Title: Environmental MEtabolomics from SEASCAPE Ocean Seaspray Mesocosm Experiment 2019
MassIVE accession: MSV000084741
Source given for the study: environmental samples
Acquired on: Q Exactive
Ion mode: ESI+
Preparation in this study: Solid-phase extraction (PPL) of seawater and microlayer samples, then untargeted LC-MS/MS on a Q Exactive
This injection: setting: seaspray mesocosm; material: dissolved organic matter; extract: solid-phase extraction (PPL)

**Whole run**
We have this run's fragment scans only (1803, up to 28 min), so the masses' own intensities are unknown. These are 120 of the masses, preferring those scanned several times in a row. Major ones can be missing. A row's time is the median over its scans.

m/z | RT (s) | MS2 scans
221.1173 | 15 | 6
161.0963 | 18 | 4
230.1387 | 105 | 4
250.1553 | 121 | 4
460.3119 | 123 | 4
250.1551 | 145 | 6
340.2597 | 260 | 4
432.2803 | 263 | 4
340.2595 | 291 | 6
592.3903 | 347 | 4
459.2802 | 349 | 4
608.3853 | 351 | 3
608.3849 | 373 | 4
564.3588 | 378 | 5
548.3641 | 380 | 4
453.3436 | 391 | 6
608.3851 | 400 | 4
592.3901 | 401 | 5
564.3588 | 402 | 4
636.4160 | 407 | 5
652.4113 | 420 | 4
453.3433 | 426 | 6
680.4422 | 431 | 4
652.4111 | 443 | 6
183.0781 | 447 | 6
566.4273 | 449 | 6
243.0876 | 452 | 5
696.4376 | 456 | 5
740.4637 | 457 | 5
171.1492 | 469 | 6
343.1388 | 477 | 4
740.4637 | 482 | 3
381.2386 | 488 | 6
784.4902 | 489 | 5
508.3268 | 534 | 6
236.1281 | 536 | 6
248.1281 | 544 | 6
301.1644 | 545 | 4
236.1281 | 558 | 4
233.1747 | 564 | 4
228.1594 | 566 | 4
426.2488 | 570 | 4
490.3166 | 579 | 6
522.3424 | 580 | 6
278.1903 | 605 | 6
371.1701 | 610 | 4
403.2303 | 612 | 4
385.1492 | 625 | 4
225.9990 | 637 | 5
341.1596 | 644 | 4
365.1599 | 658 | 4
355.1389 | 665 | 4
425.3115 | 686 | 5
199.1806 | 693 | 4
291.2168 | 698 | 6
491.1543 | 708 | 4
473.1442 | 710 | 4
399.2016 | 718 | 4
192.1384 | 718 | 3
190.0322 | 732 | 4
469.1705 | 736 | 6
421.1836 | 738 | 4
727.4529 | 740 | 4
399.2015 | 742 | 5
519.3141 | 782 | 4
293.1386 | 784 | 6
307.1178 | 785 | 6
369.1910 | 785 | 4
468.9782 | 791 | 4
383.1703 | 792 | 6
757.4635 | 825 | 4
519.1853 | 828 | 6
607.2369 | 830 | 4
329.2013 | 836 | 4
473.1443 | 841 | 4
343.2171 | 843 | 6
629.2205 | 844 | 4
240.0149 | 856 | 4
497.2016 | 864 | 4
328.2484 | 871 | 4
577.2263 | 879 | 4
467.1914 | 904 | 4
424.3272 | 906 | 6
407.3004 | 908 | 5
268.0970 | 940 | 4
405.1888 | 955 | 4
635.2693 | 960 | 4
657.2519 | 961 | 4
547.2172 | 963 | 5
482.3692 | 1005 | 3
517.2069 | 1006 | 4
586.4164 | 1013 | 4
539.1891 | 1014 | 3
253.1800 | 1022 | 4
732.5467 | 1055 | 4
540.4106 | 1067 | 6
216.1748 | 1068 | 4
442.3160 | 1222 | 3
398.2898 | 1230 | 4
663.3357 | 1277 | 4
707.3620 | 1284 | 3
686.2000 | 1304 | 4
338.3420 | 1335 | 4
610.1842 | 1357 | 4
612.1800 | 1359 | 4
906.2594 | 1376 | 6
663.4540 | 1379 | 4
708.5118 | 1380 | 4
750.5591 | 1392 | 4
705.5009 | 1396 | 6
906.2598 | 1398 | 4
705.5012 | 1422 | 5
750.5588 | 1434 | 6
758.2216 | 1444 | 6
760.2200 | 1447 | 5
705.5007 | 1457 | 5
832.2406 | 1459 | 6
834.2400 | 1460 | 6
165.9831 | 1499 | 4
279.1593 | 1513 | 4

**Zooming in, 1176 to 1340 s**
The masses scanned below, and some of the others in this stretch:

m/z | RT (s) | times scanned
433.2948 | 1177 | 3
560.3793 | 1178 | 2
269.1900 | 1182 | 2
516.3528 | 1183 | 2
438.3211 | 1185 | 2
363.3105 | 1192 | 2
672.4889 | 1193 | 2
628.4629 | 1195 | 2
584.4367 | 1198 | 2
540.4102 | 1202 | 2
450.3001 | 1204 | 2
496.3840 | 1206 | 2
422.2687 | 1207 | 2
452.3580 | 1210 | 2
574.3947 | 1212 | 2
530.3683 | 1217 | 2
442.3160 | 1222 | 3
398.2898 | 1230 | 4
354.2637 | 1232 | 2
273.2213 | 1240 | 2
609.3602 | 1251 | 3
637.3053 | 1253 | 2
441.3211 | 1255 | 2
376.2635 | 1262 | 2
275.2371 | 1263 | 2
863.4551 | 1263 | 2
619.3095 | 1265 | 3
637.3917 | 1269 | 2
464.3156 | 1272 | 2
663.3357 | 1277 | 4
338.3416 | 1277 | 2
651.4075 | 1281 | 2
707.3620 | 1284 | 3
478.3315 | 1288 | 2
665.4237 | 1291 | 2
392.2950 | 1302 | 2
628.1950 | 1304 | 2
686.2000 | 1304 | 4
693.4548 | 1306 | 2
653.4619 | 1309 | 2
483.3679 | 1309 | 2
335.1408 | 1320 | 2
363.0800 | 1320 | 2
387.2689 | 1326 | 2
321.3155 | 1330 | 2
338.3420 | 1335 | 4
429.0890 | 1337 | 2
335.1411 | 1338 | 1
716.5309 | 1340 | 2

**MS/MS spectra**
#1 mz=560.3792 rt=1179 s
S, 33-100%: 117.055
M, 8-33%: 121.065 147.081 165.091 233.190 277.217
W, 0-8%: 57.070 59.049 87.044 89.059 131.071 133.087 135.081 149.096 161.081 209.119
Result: Likely formula C29H50O9 ([M+NH4]+, ion C29H54NO9+).
Chance of each structure for C29H50O9 [M+NH4]+: COC(=O)COCCOCCOCCOCCOCCOCCOc1ccc(C(C)(C)CC(C)(C)C)cc1 (in silico), p=0.22 | CCCCCCCCc1ccc(OCCOCCOCCOCCOCCOCCOCC(=O)OC)cc1, p=0.04 | other, p=0.74
Peak assignments: 57.070 C4H9+ | 59.049 C3H7O+ | 87.044 C4H7O2+ | 117.055 C5H9O3+ | 121.065 C8H9O+ | 147.081 C10H11O+ | 161.081 C7H13O4+ | 165.091 C10H13O2+ | 233.190 C16H25O+ | 277.217 C18H29O2+

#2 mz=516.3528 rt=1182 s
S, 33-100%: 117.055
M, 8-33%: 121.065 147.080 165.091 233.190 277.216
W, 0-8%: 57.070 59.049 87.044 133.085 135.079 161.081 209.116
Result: Likely formula C27H46O8 ([M+NH4]+, ion C27H50NO8+).
Chance of each structure for C27H46O8 [M+NH4]+: COC(=O)COCCOCCOCCOCCOCCOc1ccc(C(C)(C)CC(C)(C)C)cc1 (in silico), p=0.23 | other, p=0.77
Peak assignments: 57.070 C4H9+ | 59.049 C3H7O+ | 87.044 C4H7O2+ | 117.055 C5H9O3+ | 121.065 C8H9O+ | 147.080 C10H11O+ | 161.081 C7H13O4+ | 165.091 C10H13O2+ | 233.190 C16H25O+ | 277.216 C18H29O2+

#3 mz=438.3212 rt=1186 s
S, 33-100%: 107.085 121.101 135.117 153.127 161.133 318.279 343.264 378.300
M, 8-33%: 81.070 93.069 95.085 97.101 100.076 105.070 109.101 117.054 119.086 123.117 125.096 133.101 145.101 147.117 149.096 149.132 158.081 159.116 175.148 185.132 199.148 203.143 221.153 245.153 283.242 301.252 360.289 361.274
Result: The ion is C25H44NO5+.
Peak assignments: 81.070 C6H9+ | 93.069 C7H9+ | 95.085 C7H11+ | 97.101 C7H13+ | 100.076 C5H10NO+ | 105.070 C8H9+ | 107.085 C8H11+ | 109.101 C8H13+ | 117.054 C5H9O3+ | 119.086 C9H11+ | 121.101 C9H13+ | 123.117 C9H15+ | 125.096 C8H13O+ | 133.101 C10H13+ | 135.117 C10H15+ | 145.101 C11H13+ | 147.117 C11H15+ | 149.096 C10H13O+ | 149.132 C11H17+ | 153.127 C10H17O+ | 158.081 C7H12NO3+ | 159.116 C12H15+ | 161.133 C12H17+ | 175.148 C13H19+ | 185.132 C14H17+ | 199.148 C15H19+ | 203.143 C14H19O+ | 221.153 C14H21O2+ | 301.252 C21H33O+ | 318.279 C21H36NO+ | 343.264 C23H35O2+ | 360.289 C23H38NO2+ loss of C2H6O3 | 361.274 C23H37O3+ loss of C2H7NO2 | 378.300 C23H40NO3+ loss of C2H4O2

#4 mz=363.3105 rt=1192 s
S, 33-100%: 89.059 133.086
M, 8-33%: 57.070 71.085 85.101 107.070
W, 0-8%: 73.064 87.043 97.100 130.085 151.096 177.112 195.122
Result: [M+H]+ of C20H42O5. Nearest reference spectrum 3,6,9,12-Tetraoxatetracosan-1-ol, CCCCCCCCCCCCOCCOCCOCCOCCO; the fit is partial, so an isomer is as likely. The spectrum does not place double bonds or branches.
Peak assignments: 57.070 C4H9+ | 71.085 C5H11+ | 73.064 C4H9O+ | 85.101 C6H13+ | 87.043 C4H7O2+ | 97.100 C7H13+ | 107.070 C4H11O3+ | 151.096 C6H15O4+ | 195.122 C8H19O5+

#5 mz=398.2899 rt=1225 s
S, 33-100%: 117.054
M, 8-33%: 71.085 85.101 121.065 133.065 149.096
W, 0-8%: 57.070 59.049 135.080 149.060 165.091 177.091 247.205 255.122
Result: The ion is C22H40NO5+.
Peak assignments: 57.070 C4H9+ | 59.049 C3H7O+ | 71.085 C5H11+ | 85.101 C6H13+ | 117.054 C5H9O3+ | 121.065 C8H9O+ | 133.065 C9H9O+ | 135.080 C9H11O+ | 149.096 C10H13O+ | 177.091 C11H13O2+ | 247.205 C17H27O+

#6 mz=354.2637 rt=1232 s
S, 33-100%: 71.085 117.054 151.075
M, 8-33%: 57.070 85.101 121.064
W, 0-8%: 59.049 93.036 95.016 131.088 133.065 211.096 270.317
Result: The ion is C20H36NO4+.
Peak assignments: 57.070 C4H9+ | 59.049 C3H7O+ | 71.085 C5H11+ | 85.101 C6H13+ | 117.054 C5H9O3+ | 121.064 C8H9O+ | 151.075 C9H11O2+ | 211.096 C11H15O4+

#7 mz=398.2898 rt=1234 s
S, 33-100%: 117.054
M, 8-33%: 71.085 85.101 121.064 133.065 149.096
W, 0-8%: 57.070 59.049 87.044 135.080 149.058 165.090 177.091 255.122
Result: The ion is C22H40NO5+.
Peak assignments: 59.049 C3H7O+ | 71.085 C5H11+ | 85.101 C6H13+ | 117.054 C5H9O3+ | 121.064 C8H9O+ | 133.065 C9H9O+ | 135.080 C9H11O+ | 149.096 C10H13O+ | 177.091 C11H13O2+

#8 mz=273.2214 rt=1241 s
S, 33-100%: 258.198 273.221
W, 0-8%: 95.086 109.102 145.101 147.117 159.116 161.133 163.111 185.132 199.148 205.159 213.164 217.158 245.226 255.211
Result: The ion is C19H29O+.
Peak assignments: 147.117 C11H15+ | 199.148 C15H19+ loss of C4H10O | 217.158 C15H21O+ loss of C4H8 | 245.226 C18H29+ loss of CO | 255.211 C19H27+ loss of H2O | 258.198 C18H26O+• | 273.221 C19H29O+ precursor

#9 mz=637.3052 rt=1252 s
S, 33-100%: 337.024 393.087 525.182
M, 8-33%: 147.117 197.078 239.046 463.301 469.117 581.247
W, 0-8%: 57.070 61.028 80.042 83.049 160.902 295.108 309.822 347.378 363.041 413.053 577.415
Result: Tentatively CC(C)(C)c1ccc(OP2(=O)OCC3(CO2)COP(=O)(Oc2ccc(C(C)(C)C)cc2C(C)(C)C)OC3)c(C(C)(C)C)c1 (C33H50O8P2, [M+H]+).
Chance of each structure for C33H50O8P2 [M+H]+: CC(C)(C)c1ccc(OP2(=O)OCC3(CO2)COP(=O)(Oc2ccc(C(C)(C)C)cc2C(C)(C)C)OC3)c(C(C)(C)C)c1, p=0.63 | other, p=0.37
Peak assignments: 83.049 C5H7O+ | 147.117 C11H15+ | 239.046 C11H12O4P+ | 295.108 C15H20O4P+ | 337.024 C11H15O8P2+ | 393.087 C15H23O8P2+ | 469.117 C21H27O8P2+

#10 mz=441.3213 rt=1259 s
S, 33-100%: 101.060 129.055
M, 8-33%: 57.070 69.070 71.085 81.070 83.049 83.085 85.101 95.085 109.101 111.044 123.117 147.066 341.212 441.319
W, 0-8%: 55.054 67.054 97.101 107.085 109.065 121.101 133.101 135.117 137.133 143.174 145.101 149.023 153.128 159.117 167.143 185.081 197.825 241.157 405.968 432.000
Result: Best ion formula, uncertain: C25H45O6+.
Peak assignments: 55.054 C4H7+ | 57.070 C4H9+ | 67.054 C5H7+ | 69.070 C5H9+ | 71.085 C5H11+ | 81.070 C6H9+ | 83.049 C5H7O+ | 83.085 C6H11+ | 85.101 C6H13+ | 95.085 C7H11+ | 97.101 C7H13+ | 101.060 C5H9O2+ | 109.101 C8H13+ | 111.044 C6H7O2+ | 123.117 C9H15+ | 129.055 C6H9O3+ | 135.117 C10H15+ | 147.066 C6H11O4+ | 185.081 C9H13O4+ | 441.319 C25H45O6+ precursor

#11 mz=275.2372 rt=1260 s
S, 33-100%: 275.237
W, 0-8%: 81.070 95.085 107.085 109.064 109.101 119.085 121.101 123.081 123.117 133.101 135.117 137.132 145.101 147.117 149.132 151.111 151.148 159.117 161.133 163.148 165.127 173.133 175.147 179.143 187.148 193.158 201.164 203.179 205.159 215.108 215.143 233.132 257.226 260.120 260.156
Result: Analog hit: b-Caryophyllene oxide | C=C1CCC2OC2(C)CCC2C1CC2(C)C | [M+H]+ | delta +54.0470 | +C4H6. (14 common, 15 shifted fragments) So [M+H]+ of C19H30O. The formula is firmer than the structure.
Peak assignments: 81.070 C6H9+ | 95.085 C7H11+ | 107.085 C8H11+ | 109.064 C7H9O+ | 109.101 C8H13+ | 119.085 C9H11+ | 121.101 C9H13+ | 123.081 C8H11O+ | 123.117 C9H15+ | 133.101 C10H13+ | 135.117 C10H15+ | 137.132 C10H17+ | 145.101 C11H13+ | 147.117 C11H15+ | 149.132 C11H17+ | 151.111 C10H15O+ | 151.148 C11H19+ | 159.117 C12H15+ | 161.133 C12H17+ | 163.148 C12H19+ | 165.127 C11H17O+ | 173.133 C13H17+ | 175.147 C13H19+ | 179.143 C12H19O+ loss of C7H12 | 187.148 C14H19+ loss of C5H12O | 193.158 C13H21O+ loss of C6H10 | 201.164 C15H21+ loss of C4H10O | 203.179 C15H23+ loss of C4H8O | 205.159 C14H21O+ loss of C5H10 | 257.226 C19H29+ loss of H2O | 275.237 C19H31O+ precursor

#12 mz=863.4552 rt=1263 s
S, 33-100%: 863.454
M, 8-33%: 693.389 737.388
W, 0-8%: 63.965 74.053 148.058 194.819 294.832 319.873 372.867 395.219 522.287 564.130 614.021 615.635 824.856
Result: The ion is C47H68NaO13+. Another ion of the same compound would help confirm this.

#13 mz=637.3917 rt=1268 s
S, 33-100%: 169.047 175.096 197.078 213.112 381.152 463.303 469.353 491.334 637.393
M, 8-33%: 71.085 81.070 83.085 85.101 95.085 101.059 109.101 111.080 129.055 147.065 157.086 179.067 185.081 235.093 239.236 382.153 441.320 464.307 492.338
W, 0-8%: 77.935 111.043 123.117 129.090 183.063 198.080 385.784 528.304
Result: Best ion formula, uncertain: C33H58NaO10+.
Peak assignments: 71.085 C5H11+ | 81.070 C6H9+ | 83.085 C6H11+ | 85.101 C6H13+ | 95.085 C7H11+ | 101.059 C5H9O2+ | 109.101 C8H13+ | 111.043 C6H7O2+ | 111.080 C7H11O+ | 129.055 C6H9O3+ | 129.090 C7H13O2+ | 147.065 C6H11O4+ | 157.086 C8H13O3+ | 169.047 C6H10NaO4+ | 175.096 C8H15O4+ | 179.067 C8H12NaO3+ | 183.063 C7H12NaO4+ | 185.081 C9H13O4+ | 197.078 C8H14NaO4+ | 213.112 C11H17O4+ | 239.236 C16H31O+ | 381.152 C17H26NaO8+ | 441.320 C25H45O6+ | 463.303 C25H44NaO6+ | 469.353 C27H49O6+ | 491.334 C27H48NaO6+ | 637.393 C33H58NaO10+ precursor

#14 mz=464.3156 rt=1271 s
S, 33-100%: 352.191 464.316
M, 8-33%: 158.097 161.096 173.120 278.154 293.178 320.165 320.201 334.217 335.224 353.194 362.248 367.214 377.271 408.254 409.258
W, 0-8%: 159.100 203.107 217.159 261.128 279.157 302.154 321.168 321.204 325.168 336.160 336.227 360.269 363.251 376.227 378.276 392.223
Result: The ion is C30H42NO3+.
Peak assignments: 158.097 C11H12N+ | 161.096 C11H13O+ | 173.120 C12H15N+• | 203.107 C13H15O2+ | 278.154 C19H20NO+ | 320.165 C21H22NO2+ | 320.201 C22H26NO+ | 334.217 C23H28NO+ | 335.224 C23H29NO+• | 352.191 C22H26NO3+ | 360.269 C26H34N+ | 362.248 C25H32NO+ | 376.227 C25H30NO2+ loss of C5H12O | 377.271 C26H35NO+• | 408.254 C26H34NO3+ loss of C4H8 | 464.316 C30H42NO3+ precursor

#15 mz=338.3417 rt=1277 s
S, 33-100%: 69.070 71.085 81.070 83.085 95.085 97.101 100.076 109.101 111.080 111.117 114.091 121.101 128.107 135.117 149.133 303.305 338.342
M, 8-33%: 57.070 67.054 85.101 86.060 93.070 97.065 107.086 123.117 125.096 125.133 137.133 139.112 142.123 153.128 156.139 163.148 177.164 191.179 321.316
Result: Likely formula C22H43NO ([M+H]+, ion C22H44NO+).
Peak assignments: 57.070 C4H9+ | 67.054 C5H7+ | 69.070 C5H9+ | 71.085 C5H11+ | 81.070 C6H9+ | 83.085 C6H11+ | 85.101 C6H13+ | 86.060 C4H8NO+ | 93.070 C7H9+ | 95.085 C7H11+ | 97.065 C6H9O+ | 97.101 C7H13+ | 100.076 C5H10NO+ | 107.086 C8H11+ | 109.101 C8H13+ | 111.080 C7H11O+ | 111.117 C8H15+ | 114.091 C6H12NO+ | 121.101 C9H13+ | 123.117 C9H15+ | 125.096 C8H13O+ | 125.133 C9H17+ | 128.107 C7H14NO+ | 135.117 C10H15+ | 137.133 C10H17+ | 139.112 C9H15O+ | 142.123 C8H16NO+ | 149.133 C11H17+ | 153.128 C10H17O+ | 156.139 C9H18NO+ | 163.148 C12H19+ | 177.164 C13H21+ | 303.305 C22H39+ loss of H2O + NH3 | 321.316 C22H41O+ loss of NH3 | 338.342 C22H44NO+ precursor

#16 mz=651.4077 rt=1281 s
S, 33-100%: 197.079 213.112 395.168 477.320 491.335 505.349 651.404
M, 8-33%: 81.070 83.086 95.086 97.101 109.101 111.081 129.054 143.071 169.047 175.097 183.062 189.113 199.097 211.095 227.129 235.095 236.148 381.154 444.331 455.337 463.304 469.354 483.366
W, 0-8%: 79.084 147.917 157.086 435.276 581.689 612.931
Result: Best ion formula, uncertain: C34H60NaO10+.
Peak assignments: 81.070 C6H9+ | 83.086 C6H11+ | 95.086 C7H11+ | 97.101 C7H13+ | 109.101 C8H13+ | 111.081 C7H11O+ | 129.054 C6H9O3+ | 143.071 C7H11O3+ | 157.086 C8H13O3+ | 169.047 C6H10NaO4+ | 175.097 C8H15O4+ | 183.062 C7H12NaO4+ | 189.113 C9H17O4+ | 197.079 C8H14NaO4+ | 199.097 C10H15O4+ | 211.095 C9H16NaO4+ | 213.112 C11H17O4+ | 395.168 C18H28NaO8+ | 455.337 C26H47O6+ | 463.304 C27H43O6+ | 483.366 C26H52NaO6+ | 505.349 C28H50NaO6+ | 651.404 C34H60NaO10+ precursor

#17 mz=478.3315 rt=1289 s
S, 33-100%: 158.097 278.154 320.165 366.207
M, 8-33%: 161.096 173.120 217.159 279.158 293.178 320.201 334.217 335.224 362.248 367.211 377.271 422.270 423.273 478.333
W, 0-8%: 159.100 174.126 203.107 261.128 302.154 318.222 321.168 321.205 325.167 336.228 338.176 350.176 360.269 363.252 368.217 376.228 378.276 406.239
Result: Best ion formula, uncertain: C31H44NO3+.
Peak assignments: 158.097 C11H12N+ | 161.096 C11H13O+ | 173.120 C12H15N+• | 203.107 C13H15O2+ | 217.159 C15H21O+ | 278.154 C19H20NO+ | 320.201 C22H26NO+ | 334.217 C23H28NO+ | 335.224 C23H29NO+• | 360.269 C26H34N+ | 362.248 C25H32NO+ | 366.207 C23H28NO3+ | 376.228 C25H30NO2+ | 377.271 C26H35NO+• | 422.270 C27H36NO3+ loss of C4H8 | 478.333 C31H44NO3+ precursor

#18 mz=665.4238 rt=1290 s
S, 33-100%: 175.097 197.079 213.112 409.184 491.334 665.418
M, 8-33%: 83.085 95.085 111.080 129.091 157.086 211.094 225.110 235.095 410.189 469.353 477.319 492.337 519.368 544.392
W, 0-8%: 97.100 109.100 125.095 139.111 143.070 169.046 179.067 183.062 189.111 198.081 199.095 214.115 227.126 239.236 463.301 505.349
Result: Best ion formula, uncertain: C35H62NaO10+.
Peak assignments: 83.085 C6H11+ | 95.085 C7H11+ | 97.100 C7H13+ | 109.100 C8H13+ | 111.080 C7H11O+ | 125.095 C8H13O+ | 129.091 C7H13O2+ | 139.111 C9H15O+ | 143.070 C7H11O3+ | 157.086 C8H13O3+ | 169.046 C6H10NaO4+ | 175.097 C8H15O4+ | 179.067 C8H12NaO3+ | 197.079 C8H14NaO4+ | 211.094 C9H16NaO4+ | 213.112 C11H17O4+ | 225.110 C10H18NaO4+ | 227.126 C10H20NaO4+ | 235.095 C11H16NaO4+ | 239.236 C16H31O+ | 409.184 C19H30NaO8+ | 469.353 C27H49O6+ | 477.319 C26H46NaO6+ | 491.334 C27H48NaO6+ | 505.349 C28H50NaO6+ | 519.368 C31H51O6+ | 665.418 C35H62NaO10+ precursor

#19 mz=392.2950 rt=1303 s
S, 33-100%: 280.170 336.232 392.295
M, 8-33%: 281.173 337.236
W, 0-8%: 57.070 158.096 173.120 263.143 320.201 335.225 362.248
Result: Likely formula C27H37NO ([M+H]+, ion C27H38NO+).
Peak assignments: 280.170 C19H22NO+ | 336.232 C23H30NO+ loss of C4H8 | 392.295 C27H38NO+ precursor

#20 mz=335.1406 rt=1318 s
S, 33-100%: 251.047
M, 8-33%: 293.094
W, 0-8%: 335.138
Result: Likely formula C18H23O4P ([M+H]+, ion C18H24O4P+).
Chance of each structure for C18H23O4P [M+H]+: bis(2-propan-2-ylphenyl) hydrogen phosphate, CC(C)c1ccccc1OP(=O)(O)Oc1ccccc1C(C)C, p=0.06 | bis(4-propan-2-ylphenyl) hydrogen phosphate, CC(C)c1ccc(OP(=O)(O)Oc2ccc(C(C)C)cc2)cc1, p=0.06 | bis(3-propan-2-ylphenyl) hydrogen phosphate, CC(C)c1cccc(OP(=O)(O)Oc2cccc(C(C)C)c2)c1, p=0.06 | other, p=0.82
Peak assignments: 251.047 C12H12O4P+ loss of C6H12 | 293.094 C15H18O4P+ loss of C3H6 | 335.138 C18H24O4P+ precursor

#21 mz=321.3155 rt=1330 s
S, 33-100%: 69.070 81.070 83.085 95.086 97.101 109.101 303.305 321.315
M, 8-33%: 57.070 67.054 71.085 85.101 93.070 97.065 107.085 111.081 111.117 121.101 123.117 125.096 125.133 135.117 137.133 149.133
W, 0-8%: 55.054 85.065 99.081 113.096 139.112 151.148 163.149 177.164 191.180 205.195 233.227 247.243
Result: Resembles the [M+H-H2O]+ spectrum of FA 18:1 (m/z 265.2526); the precursor differs by +C4H8. (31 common, 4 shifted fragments) That gives C22H41O+. Reads as C4H8 more (longer chain).
Peak assignments: 55.054 C4H7+ | 57.070 C4H9+ | 67.054 C5H7+ | 69.070 C5H9+ | 71.085 C5H11+ | 81.070 C6H9+ | 83.085 C6H11+ | 85.065 C5H9O+ | 85.101 C6H13+ | 93.070 C7H9+ | 95.086 C7H11+ | 97.065 C6H9O+ | 97.101 C7H13+ | 99.081 C6H11O+ | 107.085 C8H11+ | 109.101 C8H13+ | 111.081 C7H11O+ | 111.117 C8H15+ | 113.096 C7H13O+ | 121.101 C9H13+ | 123.117 C9H15+ | 125.096 C8H13O+ | 125.133 C9H17+ | 135.117 C10H15+ | 137.133 C10H17+ | 139.112 C9H15O+ | 149.133 C11H17+ | 151.148 C11H19+ | 163.149 C12H19+ | 177.164 C13H21+ | 191.180 C14H23+ | 205.195 C15H25+ | 233.227 C17H29+ loss of C5H12O | 303.305 C22H39+ loss of H2O | 321.315 C22H41O+ precursor

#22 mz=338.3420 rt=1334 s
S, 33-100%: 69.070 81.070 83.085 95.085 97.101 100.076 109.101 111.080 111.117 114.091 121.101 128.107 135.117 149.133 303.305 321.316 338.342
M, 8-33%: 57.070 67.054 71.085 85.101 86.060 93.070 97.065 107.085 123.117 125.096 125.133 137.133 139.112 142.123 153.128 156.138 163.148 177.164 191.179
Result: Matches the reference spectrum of FA 22:1 amide: C22H43NO, ion [M+H]+. Double-bond position and branching are not determined.
Peak assignments: 57.070 C4H9+ | 67.054 C5H7+ | 69.070 C5H9+ | 71.085 C5H11+ | 81.070 C6H9+ | 83.085 C6H11+ | 85.101 C6H13+ | 86.060 C4H8NO+ | 93.070 C7H9+ | 95.085 C7H11+ | 97.065 C6H9O+ | 97.101 C7H13+ | 100.076 C5H10NO+ | 107.085 C8H11+ | 109.101 C8H13+ | 111.080 C7H11O+ | 111.117 C8H15+ | 114.091 C6H12NO+ | 121.101 C9H13+ | 123.117 C9H15+ | 125.096 C8H13O+ | 125.133 C9H17+ | 128.107 C7H14NO+ | 135.117 C10H15+ | 137.133 C10H17+ | 139.112 C9H15O+ | 142.123 C8H16NO+ | 149.133 C11H17+ | 153.128 C10H17O+ | 156.138 C9H18NO+ | 163.148 C12H19+ | 177.164 C13H21+ | 303.305 C22H39+ loss of H2O + NH3 | 321.316 C22H41O+ loss of NH3 | 338.342 C22H44NO+ precursor

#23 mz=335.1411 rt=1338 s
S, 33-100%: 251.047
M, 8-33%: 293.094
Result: Likely formula C18H23O4P ([M+H]+, ion C18H24O4P+). Class: Organic phosphoric acids and derivatives.
Chance of each structure for C18H23O4P [M+H]+: bis(2-propan-2-ylphenyl) hydrogen phosphate, CC(C)c1ccccc1OP(=O)(O)Oc1ccccc1C(C)C, p=0.06 | bis(4-propan-2-ylphenyl) hydrogen phosphate, CC(C)c1ccc(OP(=O)(O)Oc2ccc(C(C)C)cc2)cc1, p=0.06 | bis(3-propan-2-ylphenyl) hydrogen phosphate, CC(C)c1cccc(OP(=O)(O)Oc2cccc(C(C)C)c2)c1, p=0.06 | other, p=0.82
Peak assignments: 251.047 C12H12O4P+ loss of C6H12 | 293.094 C15H18O4P+ loss of C3H6

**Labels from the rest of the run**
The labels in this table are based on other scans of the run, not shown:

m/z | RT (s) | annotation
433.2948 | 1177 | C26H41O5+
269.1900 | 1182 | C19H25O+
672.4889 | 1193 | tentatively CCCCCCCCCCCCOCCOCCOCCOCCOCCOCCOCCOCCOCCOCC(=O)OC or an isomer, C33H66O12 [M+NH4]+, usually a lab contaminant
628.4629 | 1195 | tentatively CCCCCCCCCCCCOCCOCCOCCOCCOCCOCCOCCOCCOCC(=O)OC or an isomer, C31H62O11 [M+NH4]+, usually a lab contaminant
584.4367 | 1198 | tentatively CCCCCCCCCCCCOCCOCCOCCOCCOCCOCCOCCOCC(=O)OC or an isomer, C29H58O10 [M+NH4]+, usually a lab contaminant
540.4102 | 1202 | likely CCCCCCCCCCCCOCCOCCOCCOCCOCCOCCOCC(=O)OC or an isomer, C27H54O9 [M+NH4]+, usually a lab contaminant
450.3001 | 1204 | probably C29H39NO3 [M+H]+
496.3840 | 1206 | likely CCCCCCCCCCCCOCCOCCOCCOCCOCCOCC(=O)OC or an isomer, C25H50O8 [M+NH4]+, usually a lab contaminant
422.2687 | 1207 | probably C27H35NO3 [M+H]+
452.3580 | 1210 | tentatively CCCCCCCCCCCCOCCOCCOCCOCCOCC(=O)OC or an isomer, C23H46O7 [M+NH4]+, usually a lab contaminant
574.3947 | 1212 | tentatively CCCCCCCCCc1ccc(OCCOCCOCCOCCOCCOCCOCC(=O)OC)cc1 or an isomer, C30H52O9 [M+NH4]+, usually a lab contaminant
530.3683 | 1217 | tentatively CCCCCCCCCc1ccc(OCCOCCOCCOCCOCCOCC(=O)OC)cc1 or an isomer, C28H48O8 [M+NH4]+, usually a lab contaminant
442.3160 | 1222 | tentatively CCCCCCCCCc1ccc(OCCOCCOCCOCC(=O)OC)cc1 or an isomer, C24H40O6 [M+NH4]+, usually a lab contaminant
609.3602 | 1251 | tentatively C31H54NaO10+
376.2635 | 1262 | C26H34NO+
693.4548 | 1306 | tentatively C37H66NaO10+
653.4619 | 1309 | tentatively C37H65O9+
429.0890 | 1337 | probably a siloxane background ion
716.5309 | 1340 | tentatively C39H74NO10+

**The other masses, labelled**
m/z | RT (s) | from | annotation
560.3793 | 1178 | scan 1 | probably C29H50O9 [M+NH4]+, in a PEG-type series, so probably a contaminant
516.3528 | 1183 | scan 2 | probably C27H46O8 [M+NH4]+, in a PEG-type series, so probably a contaminant
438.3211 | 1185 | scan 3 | C25H44NO5+
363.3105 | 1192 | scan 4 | tentatively 3,6,9,12-Tetraoxatetracosan-1-ol or an isomer, C20H42O5 [M+H]+, usually a lab contaminant
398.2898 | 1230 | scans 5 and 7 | C22H40NO5+, in a PEG-type series, so probably a contaminant
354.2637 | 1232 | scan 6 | C20H36NO4+, in a PEG-type series, so probably a contaminant
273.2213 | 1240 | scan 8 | C19H29O+
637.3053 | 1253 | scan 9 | tentatively CC(C)(C)c1ccc(OP2(=O)OCC3(CO2)COP(=O)(Oc2ccc(C(C)(C)C)cc2C(C)(C)C)OC3)c(C(C)(C)C)c1, C33H50O8P2 [M+H]+, usually a lab contaminant
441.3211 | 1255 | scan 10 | tentatively C25H45O6+
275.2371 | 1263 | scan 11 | probably C19H30O [M+H]+
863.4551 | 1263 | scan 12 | probably C47H68NaO13+
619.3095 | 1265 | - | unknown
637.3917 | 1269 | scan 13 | tentatively C33H58NaO10+
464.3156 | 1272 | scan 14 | C30H42NO3+
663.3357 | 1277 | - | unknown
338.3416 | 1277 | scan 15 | probably C22H43NO [M+H]+
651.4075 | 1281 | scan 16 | tentatively C34H60NaO10+
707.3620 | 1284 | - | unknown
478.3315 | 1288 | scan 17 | tentatively C31H44NO3+
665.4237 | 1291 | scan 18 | tentatively C35H62NaO10+
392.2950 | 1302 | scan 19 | probably C27H37NO [M+H]+
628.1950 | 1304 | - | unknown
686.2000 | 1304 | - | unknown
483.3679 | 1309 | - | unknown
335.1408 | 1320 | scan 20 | probably C18H23O4P [M+H]+
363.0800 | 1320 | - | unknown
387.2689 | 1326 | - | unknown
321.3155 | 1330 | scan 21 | C22H41O+
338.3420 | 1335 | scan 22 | putatively FA 22:1 amide, C22H43NO [M+H]+, usually a lab contaminant
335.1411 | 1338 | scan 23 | probably C18H23O4P [M+H]+